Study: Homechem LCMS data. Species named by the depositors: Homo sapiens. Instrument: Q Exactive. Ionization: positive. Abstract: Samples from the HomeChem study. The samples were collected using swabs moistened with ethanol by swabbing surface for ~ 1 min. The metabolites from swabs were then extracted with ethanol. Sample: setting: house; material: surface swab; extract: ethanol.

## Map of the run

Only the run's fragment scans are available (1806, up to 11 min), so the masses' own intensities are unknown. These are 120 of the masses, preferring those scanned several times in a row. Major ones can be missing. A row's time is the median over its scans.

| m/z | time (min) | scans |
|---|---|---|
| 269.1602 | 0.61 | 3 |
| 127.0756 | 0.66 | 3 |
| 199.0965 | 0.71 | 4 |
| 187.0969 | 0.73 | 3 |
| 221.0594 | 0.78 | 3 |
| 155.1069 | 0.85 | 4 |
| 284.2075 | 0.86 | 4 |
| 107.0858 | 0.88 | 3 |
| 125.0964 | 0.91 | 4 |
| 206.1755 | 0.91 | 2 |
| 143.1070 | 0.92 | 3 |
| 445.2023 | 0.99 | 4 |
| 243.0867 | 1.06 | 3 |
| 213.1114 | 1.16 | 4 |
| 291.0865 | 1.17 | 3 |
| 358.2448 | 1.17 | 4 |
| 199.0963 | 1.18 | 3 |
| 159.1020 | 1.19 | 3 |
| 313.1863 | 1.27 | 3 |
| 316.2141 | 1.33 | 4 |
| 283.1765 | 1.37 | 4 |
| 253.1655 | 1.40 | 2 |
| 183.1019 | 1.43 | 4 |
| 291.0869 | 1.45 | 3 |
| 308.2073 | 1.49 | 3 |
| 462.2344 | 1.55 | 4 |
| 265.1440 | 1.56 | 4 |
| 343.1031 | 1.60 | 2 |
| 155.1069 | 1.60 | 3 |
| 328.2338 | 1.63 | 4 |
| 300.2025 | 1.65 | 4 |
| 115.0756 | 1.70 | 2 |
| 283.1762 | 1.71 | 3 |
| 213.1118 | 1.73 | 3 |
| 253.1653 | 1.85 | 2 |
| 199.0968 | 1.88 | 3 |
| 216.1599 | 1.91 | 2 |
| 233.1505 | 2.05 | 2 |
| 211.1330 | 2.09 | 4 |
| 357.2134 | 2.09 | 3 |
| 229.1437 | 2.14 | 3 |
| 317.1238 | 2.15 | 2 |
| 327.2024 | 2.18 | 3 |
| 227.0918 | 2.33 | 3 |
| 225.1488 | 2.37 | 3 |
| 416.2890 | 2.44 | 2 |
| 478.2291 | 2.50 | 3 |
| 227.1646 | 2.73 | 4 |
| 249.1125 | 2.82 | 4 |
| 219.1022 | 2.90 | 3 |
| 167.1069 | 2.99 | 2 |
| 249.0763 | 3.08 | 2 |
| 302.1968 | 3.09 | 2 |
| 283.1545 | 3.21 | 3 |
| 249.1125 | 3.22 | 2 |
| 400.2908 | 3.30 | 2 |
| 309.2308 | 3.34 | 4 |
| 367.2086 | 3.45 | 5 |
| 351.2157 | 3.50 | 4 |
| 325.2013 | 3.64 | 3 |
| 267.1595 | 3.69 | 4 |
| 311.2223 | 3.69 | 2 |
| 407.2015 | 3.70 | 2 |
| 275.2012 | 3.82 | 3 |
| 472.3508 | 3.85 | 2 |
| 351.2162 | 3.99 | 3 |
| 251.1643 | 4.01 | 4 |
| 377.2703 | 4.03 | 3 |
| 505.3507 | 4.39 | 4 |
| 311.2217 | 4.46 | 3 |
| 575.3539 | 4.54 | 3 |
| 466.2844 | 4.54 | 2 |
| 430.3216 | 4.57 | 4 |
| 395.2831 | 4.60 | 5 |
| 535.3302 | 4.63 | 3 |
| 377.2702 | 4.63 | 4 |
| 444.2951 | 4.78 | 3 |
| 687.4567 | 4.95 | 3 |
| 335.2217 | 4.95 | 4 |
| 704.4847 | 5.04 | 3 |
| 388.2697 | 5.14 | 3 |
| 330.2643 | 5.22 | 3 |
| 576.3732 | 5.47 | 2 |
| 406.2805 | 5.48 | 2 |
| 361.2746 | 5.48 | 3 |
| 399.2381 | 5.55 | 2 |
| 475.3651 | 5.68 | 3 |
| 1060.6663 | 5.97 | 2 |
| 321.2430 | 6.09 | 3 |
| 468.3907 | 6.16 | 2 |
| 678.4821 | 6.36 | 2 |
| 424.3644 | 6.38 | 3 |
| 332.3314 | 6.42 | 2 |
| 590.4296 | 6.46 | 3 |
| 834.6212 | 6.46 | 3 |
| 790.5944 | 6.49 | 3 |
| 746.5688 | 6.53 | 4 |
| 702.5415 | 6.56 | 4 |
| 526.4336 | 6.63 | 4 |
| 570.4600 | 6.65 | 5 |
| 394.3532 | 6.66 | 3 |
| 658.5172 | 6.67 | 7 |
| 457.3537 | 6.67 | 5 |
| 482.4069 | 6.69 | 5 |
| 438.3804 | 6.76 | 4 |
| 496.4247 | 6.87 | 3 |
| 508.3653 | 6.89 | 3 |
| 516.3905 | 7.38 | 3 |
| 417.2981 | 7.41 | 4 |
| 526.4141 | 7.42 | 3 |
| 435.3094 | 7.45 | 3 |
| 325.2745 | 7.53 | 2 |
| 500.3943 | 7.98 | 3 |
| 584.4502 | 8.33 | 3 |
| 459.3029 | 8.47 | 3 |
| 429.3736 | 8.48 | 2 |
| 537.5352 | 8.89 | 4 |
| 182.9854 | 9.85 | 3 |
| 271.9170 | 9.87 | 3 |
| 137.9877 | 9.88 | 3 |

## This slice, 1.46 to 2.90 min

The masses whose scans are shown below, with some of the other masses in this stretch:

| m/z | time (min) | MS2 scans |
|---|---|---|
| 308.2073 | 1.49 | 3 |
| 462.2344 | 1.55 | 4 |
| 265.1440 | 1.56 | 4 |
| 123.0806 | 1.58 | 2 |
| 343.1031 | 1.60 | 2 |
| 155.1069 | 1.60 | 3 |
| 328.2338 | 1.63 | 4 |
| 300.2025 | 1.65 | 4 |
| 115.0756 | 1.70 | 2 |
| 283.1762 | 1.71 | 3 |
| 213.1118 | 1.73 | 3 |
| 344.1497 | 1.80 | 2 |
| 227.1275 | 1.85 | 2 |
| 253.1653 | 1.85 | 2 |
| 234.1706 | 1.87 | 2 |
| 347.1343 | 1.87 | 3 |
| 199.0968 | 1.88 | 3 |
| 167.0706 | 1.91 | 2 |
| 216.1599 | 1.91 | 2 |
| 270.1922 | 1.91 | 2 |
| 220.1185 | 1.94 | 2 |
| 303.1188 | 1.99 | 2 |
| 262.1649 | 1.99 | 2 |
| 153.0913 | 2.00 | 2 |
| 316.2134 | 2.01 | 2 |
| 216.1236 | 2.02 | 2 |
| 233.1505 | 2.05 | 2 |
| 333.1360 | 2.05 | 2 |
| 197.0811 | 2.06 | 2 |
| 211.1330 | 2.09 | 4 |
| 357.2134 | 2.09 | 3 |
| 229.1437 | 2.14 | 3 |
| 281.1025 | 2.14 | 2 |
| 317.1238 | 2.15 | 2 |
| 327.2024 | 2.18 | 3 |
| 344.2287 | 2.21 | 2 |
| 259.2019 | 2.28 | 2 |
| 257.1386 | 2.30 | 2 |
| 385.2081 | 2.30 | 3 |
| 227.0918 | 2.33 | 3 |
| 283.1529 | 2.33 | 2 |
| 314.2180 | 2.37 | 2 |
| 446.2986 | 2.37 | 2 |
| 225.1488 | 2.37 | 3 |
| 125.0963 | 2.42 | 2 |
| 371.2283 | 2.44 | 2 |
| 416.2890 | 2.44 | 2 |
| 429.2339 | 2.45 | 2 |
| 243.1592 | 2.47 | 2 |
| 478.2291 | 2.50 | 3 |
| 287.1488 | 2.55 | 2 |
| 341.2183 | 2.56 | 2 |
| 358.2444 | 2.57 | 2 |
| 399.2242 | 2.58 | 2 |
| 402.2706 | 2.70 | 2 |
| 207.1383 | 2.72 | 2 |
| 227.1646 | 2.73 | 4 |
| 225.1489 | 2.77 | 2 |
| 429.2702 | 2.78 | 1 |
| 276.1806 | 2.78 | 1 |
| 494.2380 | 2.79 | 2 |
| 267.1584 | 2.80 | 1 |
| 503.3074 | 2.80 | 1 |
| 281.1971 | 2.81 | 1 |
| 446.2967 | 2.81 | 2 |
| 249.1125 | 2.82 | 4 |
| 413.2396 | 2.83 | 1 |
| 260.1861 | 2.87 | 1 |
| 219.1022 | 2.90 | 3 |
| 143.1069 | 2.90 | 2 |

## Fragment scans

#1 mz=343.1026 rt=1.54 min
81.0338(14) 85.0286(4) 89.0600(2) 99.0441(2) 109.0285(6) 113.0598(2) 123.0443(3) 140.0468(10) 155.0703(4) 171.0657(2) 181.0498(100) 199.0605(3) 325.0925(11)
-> Tentatively COc1cc(C(=O)OCC2OC(O)C(O)C(O)C2O)cc(OC)c1O or a related isomer (C15H20O10, [M+H-H2O]+). Confidence 0.59. Class: Tannins.
Assigned peaks:
81.0338 C5H5O+
85.0286 C4H5O2+
109.0285 C6H5O2+
155.0703 C8H11O3+
181.0498 C9H9O4+
325.0925 C15H17O8+ (H2O lost)

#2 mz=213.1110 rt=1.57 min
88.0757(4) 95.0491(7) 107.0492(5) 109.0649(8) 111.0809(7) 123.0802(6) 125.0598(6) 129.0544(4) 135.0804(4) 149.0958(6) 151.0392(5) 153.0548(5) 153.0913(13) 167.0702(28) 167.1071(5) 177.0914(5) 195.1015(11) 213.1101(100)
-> Ion formula probably C9H18NaO4+. The call may need more than this one scan. Confidence 0.58.
Assigned peaks:
95.0491 C6H7O+
107.0492 C7H7O+
109.0649 C7H9O+
111.0809 C7H11O+
123.0802 C8H11O+
125.0598 C7H9O2+
129.0544 C6H9O3+
135.0804 C9H11O+
153.0913 C9H13O2+
213.1101 C9H18NaO4+ (precursor)

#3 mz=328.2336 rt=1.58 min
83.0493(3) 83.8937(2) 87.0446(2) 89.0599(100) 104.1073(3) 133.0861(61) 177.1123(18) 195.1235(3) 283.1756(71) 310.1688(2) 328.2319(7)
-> [M+NH4]+ of C14H30O7; best candidate, uncertain: CCOCCOCCOCCOCCOCCOCCO. Confidence 0.63. Class: Organooxygen compounds.
Chance of each structure for C14H30O7 [M+NH4]+:
0.63 CCOCCOCCOCCOCCOCCOCCO
0.37 not listed
Assigned peaks:
89.0599 C4H9O2+
133.0861 C6H13O3+
177.1123 C8H17O4+
283.1756 C12H27O7+ (C2H7N lost)
328.2319 C14H34NO7+ (precursor)

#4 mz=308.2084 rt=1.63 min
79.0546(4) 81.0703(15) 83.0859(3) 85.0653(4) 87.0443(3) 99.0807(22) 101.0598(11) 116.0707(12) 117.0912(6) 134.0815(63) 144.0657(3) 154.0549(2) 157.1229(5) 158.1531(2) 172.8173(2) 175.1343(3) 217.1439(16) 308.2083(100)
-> Ion formula probably C14H30NO6+. Confidence 0.64.
Assigned peaks:
79.0546 C6H7+
81.0703 C6H9+
83.0859 C6H11+
85.0653 C5H9O+
87.0443 C4H7O2+
99.0807 C6H11O+
101.0598 C5H9O2+
116.0707 C5H10NO2+
117.0912 C6H13O2+
134.0815 C5H12NO3+
144.0657 C6H10NO3+
157.1229 C9H17O2+
217.1439 C11H21O4+ (C3H9NO2 lost)
308.2083 C14H30NO6+ (precursor)

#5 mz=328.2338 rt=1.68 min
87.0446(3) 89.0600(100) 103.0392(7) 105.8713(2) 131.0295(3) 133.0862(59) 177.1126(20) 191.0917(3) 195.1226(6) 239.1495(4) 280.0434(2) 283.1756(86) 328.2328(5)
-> [M+NH4]+ of C14H30O7; best candidate, uncertain: CCOCCOCCOCCOCCOCCOCCO. Confidence 0.63. Class: Organooxygen compounds.
Chance of each structure for C14H30O7 [M+NH4]+:
0.63 CCOCCOCCOCCOCCOCCOCCO
0.37 not listed
Assigned peaks:
89.0600 C4H9O2+
103.0392 C4H7O3+
133.0862 C6H13O3+
177.1126 C8H17O4+
195.1226 C8H19O5+
239.1495 C10H23O6+ (C4H11NO lost)
283.1756 C12H27O7+ (C2H7N lost)
328.2328 C14H34NO7+ (precursor)

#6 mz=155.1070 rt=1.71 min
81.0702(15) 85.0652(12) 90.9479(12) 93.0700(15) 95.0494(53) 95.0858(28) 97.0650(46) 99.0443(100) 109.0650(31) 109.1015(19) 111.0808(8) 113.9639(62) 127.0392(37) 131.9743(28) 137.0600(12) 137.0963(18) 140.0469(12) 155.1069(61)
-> Likely formula C9H14O2 ([M+H]+, ion C9H15O2+). Confidence 0.85.
Assigned peaks:
81.0702 C6H9+ (C3H6O2 lost)
85.0652 C5H9O+ (C4H6O lost)
93.0700 C7H9+ (C2H6O2 lost)
95.0494 C6H7O+ (C3H8O lost)
95.0858 C7H11+ (C2H4O2 lost)
97.0650 C6H9O+ (C3H6O lost)
99.0443 C5H7O2+ (C4H8 lost)
109.0650 C7H9O+ (C2H6O lost)
109.1015 C8H13+ (CH2O2 lost)
111.0808 C7H11O+ (C2H4O lost)
137.0963 C9H13O+ (H2O lost)
155.1069 C9H15O2+ (precursor)

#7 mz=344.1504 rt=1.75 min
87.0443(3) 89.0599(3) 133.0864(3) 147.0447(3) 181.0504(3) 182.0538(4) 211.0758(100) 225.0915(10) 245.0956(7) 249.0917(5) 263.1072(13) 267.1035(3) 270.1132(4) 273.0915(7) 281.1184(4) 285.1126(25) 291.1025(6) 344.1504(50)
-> Ion formula probably C19H22NO5+. Confidence 0.84.
Assigned peaks:
211.0758 C14H11O2+
225.0915 C15H13O2+
245.0956 C18H13O+
249.0917 C17H13O2+
263.1072 C18H15O2+
270.1132 C16H16NO3+ (C3H6O2 lost)
273.0915 C19H13O2+
285.1126 C17H17O4+ (C2H5NO lost)
291.1025 C19H15O3+ (2 H2O + NH3 lost)
344.1504 C19H22NO5+ (precursor)

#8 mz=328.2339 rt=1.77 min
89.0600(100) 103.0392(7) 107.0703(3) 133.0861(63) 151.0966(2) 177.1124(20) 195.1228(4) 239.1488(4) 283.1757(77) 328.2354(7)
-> [M+NH4]+ of C14H30O7; best candidate, uncertain: CCOCCOCCOCCOCCOCCOCCO. Confidence 0.63. Class: Organooxygen compounds.
Chance of each structure for C14H30O7 [M+NH4]+:
0.63 CCOCCOCCOCCOCCOCCOCCO
0.37 not listed
Assigned peaks:
89.0600 C4H9O2+
103.0392 C4H7O3+
133.0861 C6H13O3+
177.1124 C8H17O4+
195.1228 C8H19O5+
239.1488 C10H23O6+ (C4H11NO lost)
283.1757 C12H27O7+ (C2H7N lost)
328.2354 C14H34NO7+ (precursor)

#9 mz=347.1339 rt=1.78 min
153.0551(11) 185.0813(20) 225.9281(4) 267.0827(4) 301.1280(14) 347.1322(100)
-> Tentatively COc1cc(COC2OC(CO)C(O)C(O)C2O)cc(OC)c1O or a related isomer (C15H22O9, [M+H]+). Confidence 0.54.
Chance of each structure for C15H22O9 [M+H]+:
0.40 COc1cc(COC2OC(CO)C(O)C(O)C2O)cc(OC)c1O
0.60 not listed
Assigned peaks:
153.0551 C8H9O3+
185.0813 C9H13O4+
301.1280 C14H21O7+ (CH2O2 lost)
347.1322 C15H23O9+ (precursor)

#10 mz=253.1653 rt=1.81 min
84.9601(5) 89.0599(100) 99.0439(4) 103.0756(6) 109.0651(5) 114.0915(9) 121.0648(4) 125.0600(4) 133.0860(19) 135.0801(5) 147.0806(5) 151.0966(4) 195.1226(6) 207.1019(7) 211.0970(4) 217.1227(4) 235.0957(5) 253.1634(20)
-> Likely formula C11H24O6 ([M+H]+, ion C11H25O6+). Confidence 0.92. Class: Organooxygen compounds. This scan alone may not settle the call.
Assigned peaks:
89.0599 C4H9O2+
103.0756 C5H11O2+
109.0651 C7H9O+
121.0648 C8H9O+
125.0600 C7H9O2+
133.0860 C6H13O3+
135.0801 C9H11O+
195.1226 C8H19O5+ (C3H6O lost)
253.1634 C11H25O6+ (precursor)

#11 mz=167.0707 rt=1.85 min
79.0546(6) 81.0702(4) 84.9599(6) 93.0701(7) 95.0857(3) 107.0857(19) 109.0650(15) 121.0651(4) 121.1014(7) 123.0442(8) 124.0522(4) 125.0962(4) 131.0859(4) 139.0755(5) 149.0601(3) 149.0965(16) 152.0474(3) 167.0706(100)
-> Likely formula C9H10O3 ([M+H]+, ion C9H11O3+). Confidence 0.85.
Assigned peaks:
79.0546 C6H7+ (C3H4O3 lost)
81.0702 C6H9+ (C3H2O3 lost)
93.0701 C7H9+ (C2H2O3 lost)
95.0857 C7H11+ (C2O3 lost)
109.0650 C7H9O+ (C2H2O2 lost)
121.0651 C8H9O+ (CH2O2 lost)
123.0442 C7H7O2+ (C2H4O lost)
124.0522 C7H8O2+•
139.0755 C8H11O2+ (CO lost)
149.0601 C9H9O2+ (H2O lost)
152.0474 C8H8O3+•
167.0706 C9H11O3+ (precursor)

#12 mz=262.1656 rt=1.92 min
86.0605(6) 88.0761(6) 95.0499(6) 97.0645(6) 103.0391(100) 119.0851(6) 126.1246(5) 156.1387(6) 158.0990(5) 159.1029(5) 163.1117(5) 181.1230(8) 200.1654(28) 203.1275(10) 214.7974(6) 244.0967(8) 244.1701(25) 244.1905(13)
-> The ion is C12H24NO5+. This scan alone may not settle the call. Confidence 0.97.
Assigned peaks:
86.0605 C4H8NO+
88.0761 C4H10NO+
95.0499 C6H7O+
97.0645 C6H9O+
103.0391 C4H7O3+
119.0851 C9H11+
156.1387 C9H18NO+
163.1117 C11H15O+
181.1230 C11H17O2+
200.1654 C11H22NO2+ (CH2O3 lost)
203.1275 C10H19O4+ (C2H5NO lost)

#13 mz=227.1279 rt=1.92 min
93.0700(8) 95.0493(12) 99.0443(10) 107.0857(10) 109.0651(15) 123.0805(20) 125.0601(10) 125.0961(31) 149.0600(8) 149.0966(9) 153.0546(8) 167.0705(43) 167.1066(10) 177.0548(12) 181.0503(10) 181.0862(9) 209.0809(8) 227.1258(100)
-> Mass differences fit C2H6O to 181.0862, C2H4O2 to 167.1066. Ranked ion formulas (unconfirmed): C12H19O4+ 0.90. If C12H19O4+: assigned ions: 181.0862 C10H13O3+, 167.1066 C10H15O2+, 167.0705 C9H11O3+, 153.0546 C8H9O3+, 149.0966 C10H13O+, 149.0600 C9H9O2+, 125.0601 C7H9O2+, 123.0805 C8H11O+, 109.0651 C7H9O+, 107.0857 C8H11+, 99.0443 C5H7O2+, 95.0493 C6H7O+, 93.0700 C7H9+.

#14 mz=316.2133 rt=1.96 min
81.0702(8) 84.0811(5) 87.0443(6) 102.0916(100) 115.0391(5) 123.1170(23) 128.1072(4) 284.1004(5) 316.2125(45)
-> Likely formula C16H29NO5 ([M+H]+, ion C16H30NO5+). Confidence 0.90. Class: Fatty Acyls.
Chance of each structure for C16H29NO5 [M+H]+:
0.11 COC(=O)CCC(=O)OCCN1C(C)(C)CC(O)CC1(C)C
0.03 CC1(C)CC(OC(=O)CCCC(=O)O)CC(C)(C)N1CCO (in silico)
0.03 COC(=O)CCC(=O)OC1CC(C)(C)N(CCO)C(C)(C)C1 (in silico)
0.83 not listed
Assigned peaks:
81.0702 C6H9+
84.0811 C5H10N+
87.0443 C4H7O2+
102.0916 C5H12NO+
115.0391 C5H7O3+
123.1170 C9H15+
128.1072 C7H14NO+
316.2125 C16H30NO5+ (precursor)

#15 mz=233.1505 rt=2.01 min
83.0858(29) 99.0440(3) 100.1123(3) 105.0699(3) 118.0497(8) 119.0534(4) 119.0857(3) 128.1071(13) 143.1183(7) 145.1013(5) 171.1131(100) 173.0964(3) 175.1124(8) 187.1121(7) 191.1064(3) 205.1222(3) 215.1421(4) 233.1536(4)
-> [M+H]+ of C10H20N2O4; best candidate, uncertain: 2-hydroxyethyl N-(6-formamidohexyl)carbamate, O=CNCCCCCCNC(=O)OCCO. Confidence 0.52. Class: Carboxylic acids and derivatives.
Chance of each structure for C10H20N2O4 [M+H]+:
0.52 2-hydroxyethyl N-(6-formamidohexyl)carbamate, O=CNCCCCCCNC(=O)OCCO
0.48 not listed
Assigned peaks:
83.0858 C6H11+
118.0497 C4H8NO3+
128.1071 C7H14NO+
143.1183 C7H15N2O+ (C3H6O3 lost)
171.1131 C8H15N2O2+ (C2H6O2 lost)

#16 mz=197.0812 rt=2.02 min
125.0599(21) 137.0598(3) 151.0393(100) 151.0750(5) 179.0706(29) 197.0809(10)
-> [M+H]+ of C10H12O4; best candidate, uncertain: beta-Hydroxypropiovanillone, COc1cc(C(=O)CCO)ccc1O. Confidence 0.59. Class: Organooxygen compounds.
Chance of each structure for C10H12O4 [M+H]+:
0.59 beta-Hydroxypropiovanillone, COc1cc(C(=O)CCO)ccc1O
0.03 3-hydroxy-1-(3-hydroxy-4-methoxyphenyl)propan-1-one, COc1ccc(C(=O)CCO)cc1O
0.38 not listed
Assigned peaks:
125.0599 C7H9O2+ (C3H4O2 lost)
151.0393 C8H7O3+ (C2H6O lost)
151.0750 C9H11O2+ (CH2O2 lost)
179.0706 C10H11O3+ (H2O lost)
197.0809 C10H13O4+ (precursor)

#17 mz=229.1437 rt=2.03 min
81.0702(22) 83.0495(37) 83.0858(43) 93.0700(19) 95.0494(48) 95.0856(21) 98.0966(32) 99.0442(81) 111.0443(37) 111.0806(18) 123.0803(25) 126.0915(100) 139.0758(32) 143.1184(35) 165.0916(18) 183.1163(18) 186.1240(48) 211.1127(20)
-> Likely formula C12H20O4 ([M+H]+, ion C12H21O4+). Confidence 0.91.
Assigned peaks:
81.0702 C6H9+
83.0495 C5H7O+
83.0858 C6H11+
93.0700 C7H9+
95.0494 C6H7O+
95.0856 C7H11+
99.0442 C5H7O2+
111.0443 C6H7O2+
111.0806 C7H11O+
123.0803 C8H11O+
139.0758 C8H11O2+ (C4H10O2 lost)
165.0916 C10H13O2+

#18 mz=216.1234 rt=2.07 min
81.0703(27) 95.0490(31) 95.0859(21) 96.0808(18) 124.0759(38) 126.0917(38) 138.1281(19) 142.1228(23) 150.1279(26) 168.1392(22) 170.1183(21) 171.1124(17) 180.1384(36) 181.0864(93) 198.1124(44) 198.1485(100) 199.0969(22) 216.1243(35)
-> The ion is C10H18NO4+. Confidence 0.99.
Assigned peaks:
81.0703 C6H9+
95.0490 C6H7O+
95.0859 C7H11+
96.0808 C6H10N+
124.0759 C7H10NO+ (C3H8O3 lost)
126.0917 C7H12NO+ (C3H6O3 lost)
138.1281 C9H16N+ (CH2O4 lost)
142.1228 C8H16NO+ (C2H2O3 lost)
170.1183 C9H16NO2+ (CH2O2 lost)
181.0864 C10H13O3+ (H2O + NH3 lost)
198.1124 C10H16NO3+ (H2O lost)
199.0969 C10H15O4+ (NH3 lost)
216.1243 C10H18NO4+ (precursor)

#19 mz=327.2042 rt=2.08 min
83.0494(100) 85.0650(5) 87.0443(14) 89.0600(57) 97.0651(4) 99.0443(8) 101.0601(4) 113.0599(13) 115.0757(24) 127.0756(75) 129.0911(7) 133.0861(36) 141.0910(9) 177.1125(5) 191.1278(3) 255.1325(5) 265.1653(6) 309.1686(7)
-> By mass alone: 141.0910 C8H13O2+, 133.0861 C6H13O3+, 129.0911 C7H13O2+, 127.0756 C7H11O2+, 115.0757 C6H11O2+, 113.0599 C6H9O2+, 99.0443 C5H7O2+, 89.0600 C4H9O2+, 87.0443 C4H7O2+, 85.0650 C5H9O+, 83.0494 C5H7O+.

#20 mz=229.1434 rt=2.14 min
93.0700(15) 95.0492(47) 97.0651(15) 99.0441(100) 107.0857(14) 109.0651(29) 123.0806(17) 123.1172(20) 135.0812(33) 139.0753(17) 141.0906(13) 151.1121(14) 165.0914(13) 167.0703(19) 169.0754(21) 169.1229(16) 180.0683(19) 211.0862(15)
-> Ion formula probably C12H21O4+. Confidence 0.87.
Assigned peaks:
93.0700 C7H9+
95.0492 C6H7O+
97.0651 C6H9O+
99.0441 C5H7O2+
107.0857 C8H11+
109.0651 C7H9O+
123.0806 C8H11O+
123.1172 C9H15+
135.0812 C9H11O+
139.0753 C8H11O2+ (C4H10O2 lost)
141.0906 C8H13O2+ (C4H8O2 lost)
151.1121 C10H15O+ (C2H6O3 lost)
165.0914 C10H13O2+
167.0703 C9H11O3+
169.1229 C10H17O2+ (C2H4O2 lost)

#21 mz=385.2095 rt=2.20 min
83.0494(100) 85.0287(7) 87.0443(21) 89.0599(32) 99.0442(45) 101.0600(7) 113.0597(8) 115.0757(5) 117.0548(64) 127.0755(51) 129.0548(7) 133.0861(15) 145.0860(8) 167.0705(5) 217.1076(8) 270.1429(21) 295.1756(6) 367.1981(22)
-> Ion formula probably C16H33O10+. Confidence 0.52.
Assigned peaks:
83.0494 C5H7O+
85.0287 C4H5O2+
87.0443 C4H7O2+
89.0599 C4H9O2+
99.0442 C5H7O2+
101.0600 C5H9O2+
113.0597 C6H9O2+
115.0757 C6H11O2+
117.0548 C5H9O3+
127.0755 C7H11O2+
129.0548 C6H9O3+
133.0861 C6H13O3+
145.0860 C7H13O3+
167.0705 C9H11O3+
295.1756 C13H27O7+ (C3H6O3 lost)
367.1981 C16H31O9+ (H2O lost)

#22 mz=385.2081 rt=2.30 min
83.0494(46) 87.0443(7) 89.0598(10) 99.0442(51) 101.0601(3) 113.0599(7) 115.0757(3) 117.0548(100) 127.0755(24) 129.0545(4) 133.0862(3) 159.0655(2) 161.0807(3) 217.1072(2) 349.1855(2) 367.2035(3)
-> Ion formula probably C16H33O10+. Confidence 0.52.
Assigned peaks:
83.0494 C5H7O+
87.0443 C4H7O2+
89.0598 C4H9O2+
99.0442 C5H7O2+
113.0599 C6H9O2+
117.0548 C5H9O3+
127.0755 C7H11O2+

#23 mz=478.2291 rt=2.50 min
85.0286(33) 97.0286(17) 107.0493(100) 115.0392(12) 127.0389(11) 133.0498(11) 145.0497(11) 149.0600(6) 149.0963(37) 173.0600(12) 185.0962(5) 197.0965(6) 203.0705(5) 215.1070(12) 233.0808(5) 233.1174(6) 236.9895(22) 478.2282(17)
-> Tentatively CC(CCc1ccc(O)cc1)OC1OC(COC2OCC(O)(CO)C2O)C(O)C(O)C1O or a related isomer (C21H32O11, [M+NH4]+). Confidence 0.60. Class: Fatty Acyls.
Assigned peaks:
85.0286 C4H5O2+
97.0286 C5H5O2+
107.0493 C7H7O+
115.0392 C5H7O3+
127.0389 C6H7O3+
133.0498 C5H9O4+
145.0497 C6H9O4+
149.0600 C9H9O2+
149.0963 C10H13O+
173.0600 C11H9O2+
185.0962 C13H13O+
197.0965 C14H13O+
203.0705 C12H11O3+
215.1070 C14H15O2+
233.0808 C13H13O4+
233.1174 C14H17O3+
478.2282 C21H36NO11+ (precursor)

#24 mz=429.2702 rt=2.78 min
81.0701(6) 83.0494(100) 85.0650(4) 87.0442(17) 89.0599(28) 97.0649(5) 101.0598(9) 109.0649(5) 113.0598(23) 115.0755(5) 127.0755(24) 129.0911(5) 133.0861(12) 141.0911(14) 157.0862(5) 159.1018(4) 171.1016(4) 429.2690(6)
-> Likely formula C19H40O10 ([M+H]+, ion C19H41O10+). Confidence 0.81.
Assigned peaks:
81.0701 C6H9+
83.0494 C5H7O+
85.0650 C5H9O+
87.0442 C4H7O2+
89.0599 C4H9O2+
97.0649 C6H9O+
101.0598 C5H9O2+
109.0649 C7H9O+
113.0598 C6H9O2+
115.0755 C6H11O2+
127.0755 C7H11O2+
129.0911 C7H13O2+
133.0861 C6H13O3+
141.0911 C8H13O2+
157.0862 C8H13O3+
159.1018 C8H15O3+
429.2690 C19H41O10+ (precursor)

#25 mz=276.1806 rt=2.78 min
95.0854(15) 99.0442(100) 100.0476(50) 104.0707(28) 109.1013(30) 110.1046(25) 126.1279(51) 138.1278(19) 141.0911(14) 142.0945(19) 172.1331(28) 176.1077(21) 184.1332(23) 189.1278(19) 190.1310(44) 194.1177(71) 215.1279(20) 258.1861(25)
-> Ion formula probably C13H26NO5+. Confidence 0.63.
Assigned peaks:
95.0854 C7H11+
99.0442 C5H7O2+
104.0707 C4H10NO2+
109.1013 C8H13+
126.1279 C8H16N+
138.1278 C9H16N+
141.0911 C8H13O2+
172.1331 C9H18NO2+
176.1077 C11H14NO+
184.1332 C10H18NO2+ (C3H8O3 lost)
194.1177 C11H16NO2+
215.1279 C11H19O4+ (C2H7NO lost)

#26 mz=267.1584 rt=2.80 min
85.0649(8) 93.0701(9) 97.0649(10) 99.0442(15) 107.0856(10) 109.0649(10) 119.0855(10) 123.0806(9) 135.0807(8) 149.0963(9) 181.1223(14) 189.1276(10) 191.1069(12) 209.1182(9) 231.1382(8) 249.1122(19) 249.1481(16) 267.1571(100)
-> Mass differences fit H2O to 249.1481, 2 H2O to 231.1382. By mass alone: 149.0963 C10H13O+, 135.0807 C9H11O+, 123.0806 C8H11O+, 119.0855 C9H11+, 109.0649 C7H9O+, 107.0856 C8H11+, 99.0442 C5H7O2+, 97.0649 C6H9O+, 93.0701 C7H9+, 85.0649 C5H9O+.

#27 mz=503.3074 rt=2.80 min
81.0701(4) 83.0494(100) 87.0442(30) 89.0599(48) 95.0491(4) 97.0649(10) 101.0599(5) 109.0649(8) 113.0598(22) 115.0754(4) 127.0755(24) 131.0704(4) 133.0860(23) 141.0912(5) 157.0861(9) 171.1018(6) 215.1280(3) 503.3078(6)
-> [M+H]+ of C22H46O12; probably undecaethylene glycol, OCCOCCOCCOCCOCCOCCOCCOCCOCCOCCOCCO or a near isomer. Confidence 0.83. Class: Organooxygen compounds.
Chance of each structure for C22H46O12 [M+H]+:
0.46 undecaethylene glycol, OCCOCCOCCOCCOCCOCCOCCOCCOCCOCCOCCO
0.54 not listed
Assigned peaks:
83.0494 C5H7O+
87.0442 C4H7O2+
89.0599 C4H9O2+
97.0649 C6H9O+
101.0599 C5H9O2+
109.0649 C7H9O+
113.0598 C6H9O2+
115.0754 C6H11O2+
127.0755 C7H11O2+
131.0704 C6H11O3+
133.0860 C6H13O3+
141.0912 C8H13O2+
157.0861 C8H13O3+
171.1018 C9H15O3+
503.3078 C22H47O12+ (precursor)

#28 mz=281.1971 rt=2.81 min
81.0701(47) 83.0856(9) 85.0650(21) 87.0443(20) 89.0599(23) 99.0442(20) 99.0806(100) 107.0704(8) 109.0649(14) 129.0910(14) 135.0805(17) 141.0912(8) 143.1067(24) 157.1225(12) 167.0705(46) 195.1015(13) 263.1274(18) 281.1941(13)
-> Likely formula C13H28O6 ([M+H]+, ion C13H29O6+). This scan alone may not settle the call. Confidence 0.74.
Assigned peaks:
81.0701 C6H9+
83.0856 C6H11+
85.0650 C5H9O+
87.0443 C4H7O2+
89.0599 C4H9O2+
99.0442 C5H7O2+
99.0806 C6H11O+
107.0704 C4H11O3+
109.0649 C7H9O+
129.0910 C7H13O2+
135.0805 C9H11O+
141.0912 C8H13O2+
143.1067 C8H15O2+
281.1941 C13H29O6+ (precursor)

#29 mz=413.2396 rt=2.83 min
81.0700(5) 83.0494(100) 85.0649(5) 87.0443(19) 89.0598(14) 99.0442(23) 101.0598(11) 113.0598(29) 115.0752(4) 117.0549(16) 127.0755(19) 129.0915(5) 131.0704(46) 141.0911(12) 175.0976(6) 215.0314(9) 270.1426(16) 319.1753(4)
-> By mass alone: 141.0911 C8H13O2+, 131.0704 C6H11O3+, 127.0755 C7H11O2+, 117.0549 C5H9O3+, 113.0598 C6H9O2+, 101.0598 C5H9O2+, 99.0442 C5H7O2+, 89.0598 C4H9O2+, 87.0443 C4H7O2+, 85.0649 C5H9O+, 83.0494 C5H7O+, 81.0700 C6H9+. Ranked ion formulas (unconfirmed): C18H37O10+ 0.49; C19H33N4O6+ 0.10.

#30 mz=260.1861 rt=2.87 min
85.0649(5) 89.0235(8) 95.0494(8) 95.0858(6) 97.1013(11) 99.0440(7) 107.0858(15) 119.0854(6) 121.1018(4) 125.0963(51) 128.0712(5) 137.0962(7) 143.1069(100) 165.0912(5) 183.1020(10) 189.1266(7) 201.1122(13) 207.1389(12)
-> Likely formula C13H22O4 ([M+NH4]+, ion C13H26NO4+). Confidence 0.87.
Assigned peaks:
85.0649 C5H9O+
89.0235 C3H5O3+
95.0494 C6H7O+
95.0858 C7H11+
97.1013 C7H13+
99.0440 C5H7O2+
107.0858 C8H11+
119.0854 C9H11+
121.1018 C9H13+
137.0962 C9H13O+
143.1069 C8H15O2+
165.0912 C10H13O2+
183.1020 C10H15O3+
201.1122 C10H17O4+ (C3H9N lost)
207.1389 C13H19O2+ (2 H2O + NH3 lost)

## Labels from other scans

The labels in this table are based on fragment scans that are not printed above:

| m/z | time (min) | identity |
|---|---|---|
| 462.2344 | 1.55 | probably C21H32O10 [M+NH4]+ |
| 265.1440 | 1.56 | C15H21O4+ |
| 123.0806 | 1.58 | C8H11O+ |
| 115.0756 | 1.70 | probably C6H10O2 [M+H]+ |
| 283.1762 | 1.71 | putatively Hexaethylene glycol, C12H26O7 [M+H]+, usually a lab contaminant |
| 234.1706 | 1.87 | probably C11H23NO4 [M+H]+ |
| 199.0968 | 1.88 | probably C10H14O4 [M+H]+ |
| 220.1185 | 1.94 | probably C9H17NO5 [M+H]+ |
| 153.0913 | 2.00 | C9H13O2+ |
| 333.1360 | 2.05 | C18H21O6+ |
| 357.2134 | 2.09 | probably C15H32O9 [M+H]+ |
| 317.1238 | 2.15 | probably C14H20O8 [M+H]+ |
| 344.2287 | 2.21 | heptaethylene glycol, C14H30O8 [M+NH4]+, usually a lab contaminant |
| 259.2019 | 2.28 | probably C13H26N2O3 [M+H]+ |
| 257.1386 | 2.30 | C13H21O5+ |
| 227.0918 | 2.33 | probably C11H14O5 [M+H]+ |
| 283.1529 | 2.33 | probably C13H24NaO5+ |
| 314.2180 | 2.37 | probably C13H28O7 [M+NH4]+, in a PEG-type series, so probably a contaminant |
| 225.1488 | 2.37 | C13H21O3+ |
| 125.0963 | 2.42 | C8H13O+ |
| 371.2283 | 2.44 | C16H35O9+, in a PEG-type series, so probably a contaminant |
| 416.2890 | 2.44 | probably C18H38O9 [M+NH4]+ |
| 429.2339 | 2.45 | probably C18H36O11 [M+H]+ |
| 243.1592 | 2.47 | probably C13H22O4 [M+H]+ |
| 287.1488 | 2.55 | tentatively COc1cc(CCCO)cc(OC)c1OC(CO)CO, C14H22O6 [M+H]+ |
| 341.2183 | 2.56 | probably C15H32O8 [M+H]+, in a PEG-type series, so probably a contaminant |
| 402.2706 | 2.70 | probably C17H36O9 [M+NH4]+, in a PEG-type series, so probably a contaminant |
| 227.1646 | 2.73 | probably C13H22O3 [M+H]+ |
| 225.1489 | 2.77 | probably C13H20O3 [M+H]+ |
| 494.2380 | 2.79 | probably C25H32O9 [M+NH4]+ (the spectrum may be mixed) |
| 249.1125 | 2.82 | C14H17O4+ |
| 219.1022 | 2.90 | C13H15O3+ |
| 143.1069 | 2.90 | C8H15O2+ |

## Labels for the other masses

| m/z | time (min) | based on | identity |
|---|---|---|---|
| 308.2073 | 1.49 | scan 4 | tentatively C14H30NO6+ |
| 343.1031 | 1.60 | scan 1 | tentatively COc1cc(C(=O)OCC2OC(O)C(O)C(O)C2O)cc(OC)c1O or an isomer, C15H20O10 [M+H-H2O]+ |
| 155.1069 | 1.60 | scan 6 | probably C9H14O2 [M+H]+ |
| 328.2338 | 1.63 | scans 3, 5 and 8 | tentatively CCOCCOCCOCCOCCOCCOCCO, C14H30O7 [M+NH4]+, usually a lab contaminant |
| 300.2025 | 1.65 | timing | probably [M+NH4]+ of the molecule that gives 283.1762 (putatively Hexaethylene glycol), usually a lab contaminant |
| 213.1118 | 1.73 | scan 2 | tentatively C9H18NaO4+ |
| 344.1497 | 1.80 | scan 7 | tentatively C19H22NO5+ |
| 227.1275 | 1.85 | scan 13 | no label |
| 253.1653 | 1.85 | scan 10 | probably C11H24O6 [M+H]+ |
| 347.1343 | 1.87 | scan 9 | tentatively COc1cc(COC2OC(CO)C(O)C(O)C2O)cc(OC)c1O or an isomer, C15H22O9 [M+H]+ |
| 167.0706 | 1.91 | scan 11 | probably C9H10O3 [M+H]+ |
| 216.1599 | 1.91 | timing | probably [M+H-H2O]+ of the molecule that gives 234.1706 (C11H23NO4) |
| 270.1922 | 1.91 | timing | probably [M+NH4]+ of the molecule that gives 253.1653 (C11H24O6) |
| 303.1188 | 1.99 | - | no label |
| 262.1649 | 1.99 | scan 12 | probably C12H24NO5+ |
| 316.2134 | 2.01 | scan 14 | probably C16H29NO5 [M+H]+ |
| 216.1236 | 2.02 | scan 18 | C10H18NO4+ |
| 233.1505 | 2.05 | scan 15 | tentatively 2-hydroxyethyl N-(6-formamidohexyl)carbamate, C10H20N2O4 [M+H]+ |
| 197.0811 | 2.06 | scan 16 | tentatively beta-Hydroxypropiovanillone, C10H12O4 [M+H]+ |
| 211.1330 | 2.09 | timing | probably [M+H-H2O]+ of the molecule that gives 229.1437 (C12H20O4) |
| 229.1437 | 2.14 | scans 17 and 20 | probably C12H20O4 [M+H]+ |
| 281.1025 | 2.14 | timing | probably [M+H-2H2O]+ of the molecule that gives 317.1238 (C14H20O8) |
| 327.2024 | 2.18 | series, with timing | probably [M+H]+ of the molecule that gives 344.2287 (heptaethylene glycol), usually a lab contaminant |
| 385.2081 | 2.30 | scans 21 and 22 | tentatively C16H33O10+ |
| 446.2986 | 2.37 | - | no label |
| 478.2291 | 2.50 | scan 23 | tentatively CC(CCc1ccc(O)cc1)OC1OC(COC2OCC(O)(CO)C2O)C(O)C(O)C1O or an isomer, C21H32O11 [M+NH4]+ |
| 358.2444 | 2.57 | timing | probably [M+NH4]+ of the molecule that gives 341.2183 (C15H32O8), in a PEG-type series, so probably a contaminant |
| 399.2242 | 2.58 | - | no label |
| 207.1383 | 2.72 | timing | probably [M+H-H2O]+ of the molecule that gives 225.1489 (C13H20O3) |
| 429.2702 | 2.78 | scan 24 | probably C19H40O10 [M+H]+, in a PEG-type series, so probably a contaminant |
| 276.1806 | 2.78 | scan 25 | tentatively C13H26NO5+ |
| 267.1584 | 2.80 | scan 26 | no label |
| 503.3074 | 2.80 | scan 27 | likely undecaethylene glycol or an isomer, C22H46O12 [M+H]+, usually a lab contaminant |
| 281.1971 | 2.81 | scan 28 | probably C13H28O6 [M+H]+ |
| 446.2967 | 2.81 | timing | probably [M+NH4]+ of the molecule that gives 429.2702 (C19H40O10), in a PEG-type series, so probably a contaminant |
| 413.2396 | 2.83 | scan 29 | no label |
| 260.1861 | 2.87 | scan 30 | probably C13H22O4 [M+NH4]+ |

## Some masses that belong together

- At 1.71 min, 2 masses probably come from one molecule, putatively Hexaethylene glycol (C12H26O7), usually a lab contaminant: 283.1762 [M+H]+ and 300.2025 [M+NH4]+.
- At 1.85 min, 2 masses probably come from one molecule, C11H24O6: 253.1653 [M+H]+ and 270.1922 [M+NH4]+.
- At 1.87 min, 2 masses probably come from one molecule, C11H23NO4: 234.1706 [M+H]+ and 216.1599 [M+H-H2O]+.
- At 2.14 min, 2 masses probably come from one molecule, C12H20O4: 229.1437 [M+H]+ and 211.1330 [M+H-H2O]+.
- At 2.15 min, 2 masses probably come from one molecule, C14H20O8: 317.1238 [M+H]+ and 281.1025 [M+H-2H2O]+.
- At 2.21 min, 2 masses probably come from one molecule, heptaethylene glycol (C14H30O8), usually a lab contaminant: 344.2287 [M+NH4]+ and 327.2024 [M+H]+.
- At 2.56 min, 2 masses probably come from one molecule, C15H32O8, in a PEG-type series, so probably a contaminant: 341.2183 [M+H]+ and 358.2444 [M+NH4]+.
- At 2.77 min, 2 masses probably come from one molecule, C13H20O3: 225.1489 [M+H]+ and 207.1383 [M+H-H2O]+.
- At 2.78 min, 2 masses probably come from one molecule, C19H40O10, in a PEG-type series, so probably a contaminant: 429.2702 [M+H]+ and 446.2967 [M+NH4]+.